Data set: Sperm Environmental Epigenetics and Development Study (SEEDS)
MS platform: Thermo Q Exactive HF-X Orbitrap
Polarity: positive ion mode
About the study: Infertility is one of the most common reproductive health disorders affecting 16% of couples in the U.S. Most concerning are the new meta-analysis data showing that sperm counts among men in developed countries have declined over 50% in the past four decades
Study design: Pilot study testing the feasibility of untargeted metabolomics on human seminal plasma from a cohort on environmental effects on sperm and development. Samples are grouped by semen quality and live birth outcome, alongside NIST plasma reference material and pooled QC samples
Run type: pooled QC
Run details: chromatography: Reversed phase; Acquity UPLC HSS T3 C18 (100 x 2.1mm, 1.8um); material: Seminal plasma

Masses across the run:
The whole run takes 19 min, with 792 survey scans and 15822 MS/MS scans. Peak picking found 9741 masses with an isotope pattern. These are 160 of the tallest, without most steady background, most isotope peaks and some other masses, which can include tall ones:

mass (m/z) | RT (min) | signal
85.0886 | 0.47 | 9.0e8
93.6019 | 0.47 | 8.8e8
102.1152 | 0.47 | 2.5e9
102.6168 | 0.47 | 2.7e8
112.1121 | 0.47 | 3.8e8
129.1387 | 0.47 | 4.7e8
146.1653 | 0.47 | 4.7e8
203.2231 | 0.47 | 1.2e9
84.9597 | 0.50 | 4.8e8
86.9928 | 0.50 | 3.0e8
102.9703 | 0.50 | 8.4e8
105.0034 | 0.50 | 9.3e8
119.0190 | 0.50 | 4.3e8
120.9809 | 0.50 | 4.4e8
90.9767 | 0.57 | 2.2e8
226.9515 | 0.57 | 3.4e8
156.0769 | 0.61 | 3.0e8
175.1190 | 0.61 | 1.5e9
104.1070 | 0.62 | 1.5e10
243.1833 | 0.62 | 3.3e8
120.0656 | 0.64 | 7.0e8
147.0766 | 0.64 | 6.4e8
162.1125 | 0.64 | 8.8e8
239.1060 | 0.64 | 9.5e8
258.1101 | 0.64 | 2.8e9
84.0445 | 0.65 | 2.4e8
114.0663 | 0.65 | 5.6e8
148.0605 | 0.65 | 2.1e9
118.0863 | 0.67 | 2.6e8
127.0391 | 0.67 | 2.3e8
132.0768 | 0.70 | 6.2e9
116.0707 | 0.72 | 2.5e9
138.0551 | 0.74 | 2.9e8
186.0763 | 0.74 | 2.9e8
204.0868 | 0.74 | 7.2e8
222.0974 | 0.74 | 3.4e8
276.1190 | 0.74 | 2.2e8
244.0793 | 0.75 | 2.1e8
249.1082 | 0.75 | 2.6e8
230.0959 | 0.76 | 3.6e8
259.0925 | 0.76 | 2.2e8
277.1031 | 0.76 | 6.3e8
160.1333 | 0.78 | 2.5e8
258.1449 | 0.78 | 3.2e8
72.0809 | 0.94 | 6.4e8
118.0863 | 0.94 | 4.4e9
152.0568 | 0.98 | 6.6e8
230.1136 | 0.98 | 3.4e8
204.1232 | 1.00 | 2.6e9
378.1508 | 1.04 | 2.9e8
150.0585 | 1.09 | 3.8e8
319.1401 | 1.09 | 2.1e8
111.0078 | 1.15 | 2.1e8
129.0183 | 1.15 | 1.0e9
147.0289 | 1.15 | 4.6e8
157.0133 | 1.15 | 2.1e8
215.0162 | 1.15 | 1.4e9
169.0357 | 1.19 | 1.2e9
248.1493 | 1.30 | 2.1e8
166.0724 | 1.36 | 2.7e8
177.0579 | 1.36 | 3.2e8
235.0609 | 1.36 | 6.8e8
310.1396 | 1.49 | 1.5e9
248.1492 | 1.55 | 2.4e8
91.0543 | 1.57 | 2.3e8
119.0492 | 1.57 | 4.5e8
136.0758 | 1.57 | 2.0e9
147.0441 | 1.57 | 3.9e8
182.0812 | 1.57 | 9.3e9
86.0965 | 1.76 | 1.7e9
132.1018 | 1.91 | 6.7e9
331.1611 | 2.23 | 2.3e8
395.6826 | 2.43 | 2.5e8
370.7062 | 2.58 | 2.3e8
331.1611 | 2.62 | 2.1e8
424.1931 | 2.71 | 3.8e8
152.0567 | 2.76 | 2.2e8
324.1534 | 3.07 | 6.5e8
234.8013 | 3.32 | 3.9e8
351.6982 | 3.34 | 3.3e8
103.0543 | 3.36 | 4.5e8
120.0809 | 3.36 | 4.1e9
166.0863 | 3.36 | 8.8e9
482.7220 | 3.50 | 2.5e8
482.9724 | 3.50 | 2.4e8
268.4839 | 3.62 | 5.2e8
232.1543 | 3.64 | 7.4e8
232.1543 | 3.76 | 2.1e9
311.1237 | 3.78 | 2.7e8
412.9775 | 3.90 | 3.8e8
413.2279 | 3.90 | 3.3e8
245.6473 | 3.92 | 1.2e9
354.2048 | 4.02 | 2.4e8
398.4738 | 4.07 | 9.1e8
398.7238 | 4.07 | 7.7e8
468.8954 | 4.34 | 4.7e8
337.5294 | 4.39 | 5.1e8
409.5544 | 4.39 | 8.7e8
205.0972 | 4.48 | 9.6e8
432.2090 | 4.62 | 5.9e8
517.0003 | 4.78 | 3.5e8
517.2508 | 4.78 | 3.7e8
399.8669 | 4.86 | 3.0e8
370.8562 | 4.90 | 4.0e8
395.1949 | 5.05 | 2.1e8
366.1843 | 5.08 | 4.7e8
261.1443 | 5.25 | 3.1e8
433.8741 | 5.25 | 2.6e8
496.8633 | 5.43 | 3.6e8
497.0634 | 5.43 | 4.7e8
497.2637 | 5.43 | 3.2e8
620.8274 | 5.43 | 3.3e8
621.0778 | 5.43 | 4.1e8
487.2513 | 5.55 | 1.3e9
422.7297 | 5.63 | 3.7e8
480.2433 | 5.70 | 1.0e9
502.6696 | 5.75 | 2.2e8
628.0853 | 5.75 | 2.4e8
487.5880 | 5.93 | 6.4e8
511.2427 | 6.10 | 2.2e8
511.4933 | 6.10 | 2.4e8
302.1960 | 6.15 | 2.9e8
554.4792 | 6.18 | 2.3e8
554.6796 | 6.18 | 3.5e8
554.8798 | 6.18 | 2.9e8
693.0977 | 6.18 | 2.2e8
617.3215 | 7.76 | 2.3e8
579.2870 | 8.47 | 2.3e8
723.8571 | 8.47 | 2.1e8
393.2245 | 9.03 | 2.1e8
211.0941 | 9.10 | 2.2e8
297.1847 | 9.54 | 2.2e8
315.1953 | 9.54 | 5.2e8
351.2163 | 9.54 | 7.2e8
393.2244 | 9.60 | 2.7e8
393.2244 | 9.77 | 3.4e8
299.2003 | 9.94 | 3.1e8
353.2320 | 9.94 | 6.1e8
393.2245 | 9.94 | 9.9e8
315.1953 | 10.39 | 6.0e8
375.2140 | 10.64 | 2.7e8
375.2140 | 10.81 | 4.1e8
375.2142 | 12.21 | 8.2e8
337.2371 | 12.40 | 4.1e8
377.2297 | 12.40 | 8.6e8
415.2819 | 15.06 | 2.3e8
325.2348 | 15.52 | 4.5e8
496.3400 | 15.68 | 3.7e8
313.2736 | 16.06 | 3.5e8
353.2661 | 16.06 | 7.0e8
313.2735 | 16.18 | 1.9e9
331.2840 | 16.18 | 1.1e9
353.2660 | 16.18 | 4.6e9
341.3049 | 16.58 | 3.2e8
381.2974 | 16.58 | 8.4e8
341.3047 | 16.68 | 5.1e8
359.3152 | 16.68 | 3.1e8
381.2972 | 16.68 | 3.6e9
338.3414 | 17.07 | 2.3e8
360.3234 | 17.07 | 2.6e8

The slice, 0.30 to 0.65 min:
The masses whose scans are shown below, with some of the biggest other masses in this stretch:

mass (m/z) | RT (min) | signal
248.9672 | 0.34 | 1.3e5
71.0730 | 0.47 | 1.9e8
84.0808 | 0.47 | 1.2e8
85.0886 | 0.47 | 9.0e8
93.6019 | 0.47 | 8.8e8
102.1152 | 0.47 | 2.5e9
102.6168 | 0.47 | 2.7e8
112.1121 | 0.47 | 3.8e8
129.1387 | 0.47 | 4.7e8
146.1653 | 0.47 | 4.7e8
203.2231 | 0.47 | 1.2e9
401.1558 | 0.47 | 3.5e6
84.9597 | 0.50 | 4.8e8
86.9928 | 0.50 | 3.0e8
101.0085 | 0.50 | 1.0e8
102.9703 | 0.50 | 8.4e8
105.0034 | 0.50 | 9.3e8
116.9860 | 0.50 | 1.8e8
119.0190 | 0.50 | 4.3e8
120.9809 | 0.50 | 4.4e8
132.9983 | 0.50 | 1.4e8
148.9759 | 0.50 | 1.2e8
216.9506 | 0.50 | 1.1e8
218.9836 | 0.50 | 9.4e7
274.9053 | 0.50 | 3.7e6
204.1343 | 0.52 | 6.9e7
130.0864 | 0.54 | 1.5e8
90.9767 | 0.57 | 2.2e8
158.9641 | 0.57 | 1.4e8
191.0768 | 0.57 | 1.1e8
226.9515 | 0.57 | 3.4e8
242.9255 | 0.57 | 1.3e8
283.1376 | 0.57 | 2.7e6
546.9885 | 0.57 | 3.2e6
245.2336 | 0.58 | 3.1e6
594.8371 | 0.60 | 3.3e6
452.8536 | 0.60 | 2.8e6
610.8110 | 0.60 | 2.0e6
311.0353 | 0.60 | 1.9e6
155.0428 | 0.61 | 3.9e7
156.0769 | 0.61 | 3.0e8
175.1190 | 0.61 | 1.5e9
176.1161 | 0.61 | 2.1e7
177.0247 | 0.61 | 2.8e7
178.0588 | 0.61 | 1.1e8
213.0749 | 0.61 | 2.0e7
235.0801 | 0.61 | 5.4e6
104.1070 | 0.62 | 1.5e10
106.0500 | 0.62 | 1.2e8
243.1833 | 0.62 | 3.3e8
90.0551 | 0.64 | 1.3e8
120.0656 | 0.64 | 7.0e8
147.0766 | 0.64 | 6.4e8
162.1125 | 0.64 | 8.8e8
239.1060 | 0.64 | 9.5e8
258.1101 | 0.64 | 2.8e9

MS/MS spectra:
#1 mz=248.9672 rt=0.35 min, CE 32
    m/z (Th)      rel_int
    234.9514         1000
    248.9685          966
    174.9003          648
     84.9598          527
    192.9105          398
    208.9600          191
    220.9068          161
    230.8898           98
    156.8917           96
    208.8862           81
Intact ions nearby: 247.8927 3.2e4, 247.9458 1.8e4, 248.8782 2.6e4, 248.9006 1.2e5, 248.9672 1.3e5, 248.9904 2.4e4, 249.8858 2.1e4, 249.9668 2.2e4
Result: Reads as inorganic or metal-containing ion. Estimated probability 0.80. The spectrum may be mixed.

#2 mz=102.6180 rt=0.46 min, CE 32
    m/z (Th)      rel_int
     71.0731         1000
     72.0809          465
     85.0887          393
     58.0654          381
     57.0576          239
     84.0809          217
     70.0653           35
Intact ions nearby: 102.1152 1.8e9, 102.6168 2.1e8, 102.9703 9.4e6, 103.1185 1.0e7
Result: No formula scored well. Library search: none. The spectrum may be mixed.

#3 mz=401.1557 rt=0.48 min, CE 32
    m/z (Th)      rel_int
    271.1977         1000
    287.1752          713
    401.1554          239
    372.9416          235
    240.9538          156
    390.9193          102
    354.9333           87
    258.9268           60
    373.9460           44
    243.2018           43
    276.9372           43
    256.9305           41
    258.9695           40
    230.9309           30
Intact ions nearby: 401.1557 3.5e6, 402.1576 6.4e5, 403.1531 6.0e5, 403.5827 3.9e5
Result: Formula candidates: C18H29N2O4S2+ 0.08. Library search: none.

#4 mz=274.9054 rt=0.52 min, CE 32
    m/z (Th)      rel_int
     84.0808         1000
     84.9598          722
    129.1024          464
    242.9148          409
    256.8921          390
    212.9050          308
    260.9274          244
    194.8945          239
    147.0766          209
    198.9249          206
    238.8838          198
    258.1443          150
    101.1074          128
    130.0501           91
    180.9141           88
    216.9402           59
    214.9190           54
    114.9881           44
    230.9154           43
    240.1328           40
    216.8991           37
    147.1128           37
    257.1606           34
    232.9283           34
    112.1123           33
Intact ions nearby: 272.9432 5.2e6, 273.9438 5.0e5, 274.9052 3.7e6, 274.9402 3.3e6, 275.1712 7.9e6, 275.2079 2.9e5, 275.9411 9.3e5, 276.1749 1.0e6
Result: No formula scored well. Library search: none. The spectrum may be mixed.

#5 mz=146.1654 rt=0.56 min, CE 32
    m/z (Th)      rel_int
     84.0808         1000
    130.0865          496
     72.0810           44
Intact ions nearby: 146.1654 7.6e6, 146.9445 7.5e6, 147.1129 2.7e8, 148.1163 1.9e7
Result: Composition C7H20N3+; not identified further. Another ion of the same compound would help confirm this. Much of the strong signal is not assigned to this ion.

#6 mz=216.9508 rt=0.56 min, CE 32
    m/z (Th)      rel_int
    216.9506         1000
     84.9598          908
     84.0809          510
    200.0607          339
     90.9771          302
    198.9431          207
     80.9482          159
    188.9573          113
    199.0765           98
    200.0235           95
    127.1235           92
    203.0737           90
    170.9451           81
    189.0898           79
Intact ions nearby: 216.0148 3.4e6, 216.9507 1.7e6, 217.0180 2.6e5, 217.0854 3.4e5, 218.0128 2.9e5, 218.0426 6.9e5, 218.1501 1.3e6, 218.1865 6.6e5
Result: No formula scored well. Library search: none.

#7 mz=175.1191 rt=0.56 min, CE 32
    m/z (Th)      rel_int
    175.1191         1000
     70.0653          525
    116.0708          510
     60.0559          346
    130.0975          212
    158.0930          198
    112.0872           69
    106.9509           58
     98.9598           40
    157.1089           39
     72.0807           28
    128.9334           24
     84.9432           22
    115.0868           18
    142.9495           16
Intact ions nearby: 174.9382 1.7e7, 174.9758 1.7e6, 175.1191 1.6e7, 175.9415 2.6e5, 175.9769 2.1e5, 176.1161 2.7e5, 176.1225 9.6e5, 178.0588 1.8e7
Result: Neutral formula C6H14N4O2 ([M+H]+); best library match Arginine, SMILES N=C(N)NCCCC(N)C(=O)O. Belongs to Organic acids and derivatives / Carboxylic acids and derivatives.
Annotated peaks:
- m/z 175.1191 C6H15N4O2+ precursor
- m/z 158.0930 C6H12N3O2+ (loss of NH3)
- m/z 157.1089 C6H13N4O+ (loss of H2O)
- m/z 130.0975 C5H12N3O+ (loss of CH3NO)
- m/z 116.0708 C5H10NO2+ from *CCCC(N)C(=O)O
- m/z 115.0868 C5H11N2O+ (loss of CH4N2O)
- m/z 112.0872 C5H10N3+ (loss of CH5NO2)
- m/z 72.0807 C4H10N+
- m/z 70.0653 C4H8N+

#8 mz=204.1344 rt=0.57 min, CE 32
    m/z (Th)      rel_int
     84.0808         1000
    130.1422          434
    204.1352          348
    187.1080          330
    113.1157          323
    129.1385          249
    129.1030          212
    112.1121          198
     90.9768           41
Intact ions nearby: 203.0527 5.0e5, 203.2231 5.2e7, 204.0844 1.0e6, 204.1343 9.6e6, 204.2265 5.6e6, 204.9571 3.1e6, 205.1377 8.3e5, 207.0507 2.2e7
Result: [M+H]+ of C8H17N3O3; a weak lead is lysylglycine, NCCCCC(N)C(=O)NCC(=O)O or something close to it. Estimated probability 0.64. Class: Carboxylic acids and derivatives.
Annotated peaks:
- m/z 204.1352 C8H18N3O3+ precursor
- m/z 187.1080 C8H15N2O3+ (loss of NH3)
- m/z 129.1385 C7H17N2+ (loss of CHNO3)
- m/z 129.1030 C6H13N2O+ (loss of C2H5NO2)
- m/z 112.1121 C7H14N+ (loss of CH4N2O3)
- m/z 84.0808 C5H10N+

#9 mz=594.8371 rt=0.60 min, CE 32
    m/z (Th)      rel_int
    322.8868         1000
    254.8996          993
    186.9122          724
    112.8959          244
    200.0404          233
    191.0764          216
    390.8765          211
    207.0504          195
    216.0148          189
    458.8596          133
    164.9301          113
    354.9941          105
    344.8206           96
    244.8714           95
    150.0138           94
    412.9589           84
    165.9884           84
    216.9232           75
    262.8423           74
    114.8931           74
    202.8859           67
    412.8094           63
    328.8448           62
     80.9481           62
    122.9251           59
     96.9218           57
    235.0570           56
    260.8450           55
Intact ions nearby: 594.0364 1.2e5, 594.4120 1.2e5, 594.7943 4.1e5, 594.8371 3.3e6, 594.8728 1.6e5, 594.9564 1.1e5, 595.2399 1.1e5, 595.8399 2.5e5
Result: Reads as inorganic or metal-containing ion. Estimated probability 0.80.

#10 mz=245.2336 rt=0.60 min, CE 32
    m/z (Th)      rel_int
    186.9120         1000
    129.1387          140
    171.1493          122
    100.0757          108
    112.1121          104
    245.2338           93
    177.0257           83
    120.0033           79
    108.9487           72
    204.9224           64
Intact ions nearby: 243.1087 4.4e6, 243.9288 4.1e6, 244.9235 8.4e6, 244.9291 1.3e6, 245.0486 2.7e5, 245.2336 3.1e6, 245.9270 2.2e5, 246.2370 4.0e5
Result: Composition C12H29N4O+; not identified further. Much of the strong signal is not assigned to this ion. The spectrum may be mixed.

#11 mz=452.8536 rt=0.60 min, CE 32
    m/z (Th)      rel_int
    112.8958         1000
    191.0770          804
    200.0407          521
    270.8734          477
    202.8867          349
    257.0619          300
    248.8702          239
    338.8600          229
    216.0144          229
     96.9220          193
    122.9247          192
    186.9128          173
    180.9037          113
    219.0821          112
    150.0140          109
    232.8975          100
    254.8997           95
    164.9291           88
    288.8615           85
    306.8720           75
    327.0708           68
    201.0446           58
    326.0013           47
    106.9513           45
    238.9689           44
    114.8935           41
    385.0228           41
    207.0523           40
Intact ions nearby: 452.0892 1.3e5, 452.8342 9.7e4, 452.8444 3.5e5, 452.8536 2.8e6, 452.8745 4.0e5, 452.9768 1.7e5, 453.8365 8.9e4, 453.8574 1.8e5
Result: Reads as inorganic or metal-containing ion. Estimated probability 0.80.

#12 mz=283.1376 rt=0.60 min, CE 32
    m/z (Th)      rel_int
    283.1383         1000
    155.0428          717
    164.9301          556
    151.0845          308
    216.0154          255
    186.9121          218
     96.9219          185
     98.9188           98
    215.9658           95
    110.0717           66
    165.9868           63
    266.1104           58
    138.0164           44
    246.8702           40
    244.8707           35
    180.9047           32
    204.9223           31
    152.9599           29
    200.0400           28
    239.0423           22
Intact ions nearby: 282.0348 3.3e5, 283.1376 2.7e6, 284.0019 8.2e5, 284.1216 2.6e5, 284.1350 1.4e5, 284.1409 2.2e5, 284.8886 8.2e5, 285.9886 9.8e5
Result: Composition C10H20N4NaO4+; not identified further. Another ion of the same compound would help confirm this.

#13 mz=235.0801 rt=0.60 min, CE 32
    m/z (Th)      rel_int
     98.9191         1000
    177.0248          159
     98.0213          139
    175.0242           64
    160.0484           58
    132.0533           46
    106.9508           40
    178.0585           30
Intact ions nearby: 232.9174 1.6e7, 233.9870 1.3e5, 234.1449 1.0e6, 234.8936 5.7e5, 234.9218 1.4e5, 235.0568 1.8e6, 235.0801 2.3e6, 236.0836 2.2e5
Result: Composition C8H12N4NaO3+; not identified further. Another ion of the same compound would help confirm this. The spectrum may be mixed.

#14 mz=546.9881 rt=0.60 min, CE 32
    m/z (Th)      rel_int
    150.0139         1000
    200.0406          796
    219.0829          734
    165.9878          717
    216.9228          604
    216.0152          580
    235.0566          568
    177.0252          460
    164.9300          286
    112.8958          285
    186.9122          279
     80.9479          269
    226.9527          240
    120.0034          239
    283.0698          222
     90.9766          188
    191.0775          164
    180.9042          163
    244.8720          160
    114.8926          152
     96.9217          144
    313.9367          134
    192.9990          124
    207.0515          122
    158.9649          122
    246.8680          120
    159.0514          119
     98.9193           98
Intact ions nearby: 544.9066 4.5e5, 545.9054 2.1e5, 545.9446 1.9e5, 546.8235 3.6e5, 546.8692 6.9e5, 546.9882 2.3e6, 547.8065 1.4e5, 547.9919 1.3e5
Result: Reads as inorganic or metal-containing ion. This scan alone may not settle the call. Estimated probability 0.78.

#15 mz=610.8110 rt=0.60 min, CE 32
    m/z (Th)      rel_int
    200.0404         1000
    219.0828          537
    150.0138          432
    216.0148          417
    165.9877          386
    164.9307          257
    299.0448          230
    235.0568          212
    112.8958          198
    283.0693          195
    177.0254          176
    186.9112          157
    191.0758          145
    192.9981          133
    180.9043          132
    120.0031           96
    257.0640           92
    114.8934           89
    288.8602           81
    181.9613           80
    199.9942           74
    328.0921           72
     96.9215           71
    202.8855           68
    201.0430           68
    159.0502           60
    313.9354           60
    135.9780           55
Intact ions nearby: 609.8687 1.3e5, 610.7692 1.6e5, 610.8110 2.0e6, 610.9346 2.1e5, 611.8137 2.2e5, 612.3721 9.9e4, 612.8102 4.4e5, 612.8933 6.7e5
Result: Reads as inorganic or metal-containing ion. This scan alone may not settle the call. Estimated probability 0.78.

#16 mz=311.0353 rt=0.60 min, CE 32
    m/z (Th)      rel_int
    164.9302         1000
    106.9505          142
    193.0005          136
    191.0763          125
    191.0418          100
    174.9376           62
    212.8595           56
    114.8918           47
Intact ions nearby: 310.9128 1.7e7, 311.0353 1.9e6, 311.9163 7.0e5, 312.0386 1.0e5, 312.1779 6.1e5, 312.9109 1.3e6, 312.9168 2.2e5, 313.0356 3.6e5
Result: Reads as inorganic or metal-containing ion. Estimated probability 0.80. The spectrum may be mixed.

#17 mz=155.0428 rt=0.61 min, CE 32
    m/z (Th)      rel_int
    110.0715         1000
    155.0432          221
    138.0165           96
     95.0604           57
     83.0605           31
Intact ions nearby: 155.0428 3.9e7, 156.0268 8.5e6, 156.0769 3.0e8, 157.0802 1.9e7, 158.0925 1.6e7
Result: Composition C4H8N2NaO3+; not identified further. Much of the strong signal is not assigned to this ion.

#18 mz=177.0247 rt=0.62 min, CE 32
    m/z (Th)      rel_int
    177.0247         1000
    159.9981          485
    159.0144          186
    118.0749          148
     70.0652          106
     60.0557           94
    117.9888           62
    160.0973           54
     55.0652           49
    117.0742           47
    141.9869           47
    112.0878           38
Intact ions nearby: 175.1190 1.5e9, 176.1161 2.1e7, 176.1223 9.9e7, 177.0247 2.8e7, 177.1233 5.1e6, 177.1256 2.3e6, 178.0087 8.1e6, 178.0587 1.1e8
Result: Neutral losses: NH3 to 159.9981, H2O to 159.0144. No formula scored well. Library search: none.

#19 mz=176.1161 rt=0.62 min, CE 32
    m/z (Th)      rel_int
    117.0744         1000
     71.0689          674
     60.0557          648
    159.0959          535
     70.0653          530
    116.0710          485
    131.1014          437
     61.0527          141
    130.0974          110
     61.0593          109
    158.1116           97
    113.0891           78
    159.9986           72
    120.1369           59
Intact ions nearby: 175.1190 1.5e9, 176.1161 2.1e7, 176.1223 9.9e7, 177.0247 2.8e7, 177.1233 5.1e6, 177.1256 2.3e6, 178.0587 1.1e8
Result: Small ions: 116.0710 C5H10NO2+, 70.0653 C4H8N+. No formula scored well. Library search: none. The spectrum may be mixed.

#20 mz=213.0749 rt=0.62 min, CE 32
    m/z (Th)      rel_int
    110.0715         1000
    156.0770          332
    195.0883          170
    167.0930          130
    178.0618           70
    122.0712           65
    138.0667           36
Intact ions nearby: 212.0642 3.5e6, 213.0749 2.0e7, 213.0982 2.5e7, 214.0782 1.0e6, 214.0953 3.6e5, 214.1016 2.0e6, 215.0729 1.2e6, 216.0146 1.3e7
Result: Appears at about the same time as scan 7, and together they fit one molecule, C6H14N4O2, as [M+H]+ there and [M+K]+ here. Tentatively Arginine, NC(N)=NCCCC(N)C(=O)O (C6H14N4O2, [M+K]+). Another ion of the same compound would help confirm this. Estimated probability 0.65. The spectrum may be mixed.
Annotated peaks:
- m/z 156.0770 C6H10N3O2+
- m/z 122.0712 C6H8N3+
- m/z 110.0715 C5H8N3+

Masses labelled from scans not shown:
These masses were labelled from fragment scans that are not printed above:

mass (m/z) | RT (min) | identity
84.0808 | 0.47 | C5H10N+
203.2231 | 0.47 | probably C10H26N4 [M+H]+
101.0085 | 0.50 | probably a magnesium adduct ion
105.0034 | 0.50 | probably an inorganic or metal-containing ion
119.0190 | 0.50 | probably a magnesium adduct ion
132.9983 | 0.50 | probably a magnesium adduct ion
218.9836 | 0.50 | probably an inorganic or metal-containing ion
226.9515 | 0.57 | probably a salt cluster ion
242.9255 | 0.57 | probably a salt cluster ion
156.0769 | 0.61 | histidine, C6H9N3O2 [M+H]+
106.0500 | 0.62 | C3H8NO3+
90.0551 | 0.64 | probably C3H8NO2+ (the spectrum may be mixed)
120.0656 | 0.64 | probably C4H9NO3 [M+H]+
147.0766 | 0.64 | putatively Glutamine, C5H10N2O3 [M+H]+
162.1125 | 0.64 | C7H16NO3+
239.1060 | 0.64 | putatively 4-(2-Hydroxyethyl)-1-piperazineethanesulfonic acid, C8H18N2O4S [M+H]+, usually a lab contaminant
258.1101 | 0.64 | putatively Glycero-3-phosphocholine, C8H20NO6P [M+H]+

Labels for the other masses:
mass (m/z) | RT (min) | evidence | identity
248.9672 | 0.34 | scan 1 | probably an inorganic or metal-containing ion
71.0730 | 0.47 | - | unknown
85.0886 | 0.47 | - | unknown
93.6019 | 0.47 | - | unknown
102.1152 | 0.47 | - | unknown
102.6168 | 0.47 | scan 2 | unknown
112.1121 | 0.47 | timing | probably [M+H-NH3]+ of the molecule that gives 146.1653 (C7H16N2)
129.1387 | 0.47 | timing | probably [M+H]+ of the molecule that gives 146.1653 (C7H16N2)
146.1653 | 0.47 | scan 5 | probably C7H20N3+ (the spectrum may be mixed), which with 129.1387 and 112.1121 fits [M+NH4]+ of C7H16N2
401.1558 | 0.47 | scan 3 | unknown
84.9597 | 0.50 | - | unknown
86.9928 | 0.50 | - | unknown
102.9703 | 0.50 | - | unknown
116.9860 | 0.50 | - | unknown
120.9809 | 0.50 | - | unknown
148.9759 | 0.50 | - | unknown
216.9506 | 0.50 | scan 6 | unknown
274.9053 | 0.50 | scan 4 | unknown
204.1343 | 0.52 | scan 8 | tentatively lysylglycine or an isomer, C8H17N3O3 [M+H]+
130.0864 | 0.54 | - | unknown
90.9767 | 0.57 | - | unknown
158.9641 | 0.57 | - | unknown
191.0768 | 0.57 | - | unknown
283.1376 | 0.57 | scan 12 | probably C10H20N4NaO4+
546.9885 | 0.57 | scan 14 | probably an inorganic or metal-containing ion
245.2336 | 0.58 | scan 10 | probably C12H29N4O+ (the spectrum may be mixed)
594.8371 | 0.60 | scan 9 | probably an inorganic or metal-containing ion
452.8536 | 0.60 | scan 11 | probably an inorganic or metal-containing ion
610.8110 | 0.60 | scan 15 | probably an inorganic or metal-containing ion
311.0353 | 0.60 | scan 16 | probably an inorganic or metal-containing ion
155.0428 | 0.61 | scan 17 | probably C4H8N2NaO3+ (the spectrum may be mixed)
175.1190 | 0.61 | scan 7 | putatively Arginine, C6H14N4O2 [M+H]+
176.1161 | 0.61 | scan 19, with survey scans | probably an isotope peak of 175.1190
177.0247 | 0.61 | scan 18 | unknown
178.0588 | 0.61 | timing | probably [M+Na]+ of the molecule that gives 156.0769 (histidine)
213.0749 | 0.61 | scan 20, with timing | probably [M+K]+ of the molecule that gives 175.1190 (putatively Arginine)
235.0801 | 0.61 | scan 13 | probably C8H12N4NaO3+ (the spectrum may be mixed)
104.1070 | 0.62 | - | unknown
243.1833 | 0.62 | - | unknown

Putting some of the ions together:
- At 0.47 min, 3 masses probably come from one molecule, C7H16N2: 146.1653 [M+NH4]+, 129.1387 [M+H]+ and 112.1121 [M+H-NH3]+.
- At 0.61 min, 2 masses probably come from one molecule, putatively Arginine (C6H14N4O2): 175.1190 [M+H]+ and 213.0749 [M+K]+.
- At 0.61 min, 2 masses probably come from one molecule, histidine (C6H9N3O2): 156.0769 [M+H]+ and 178.0588 [M+Na]+.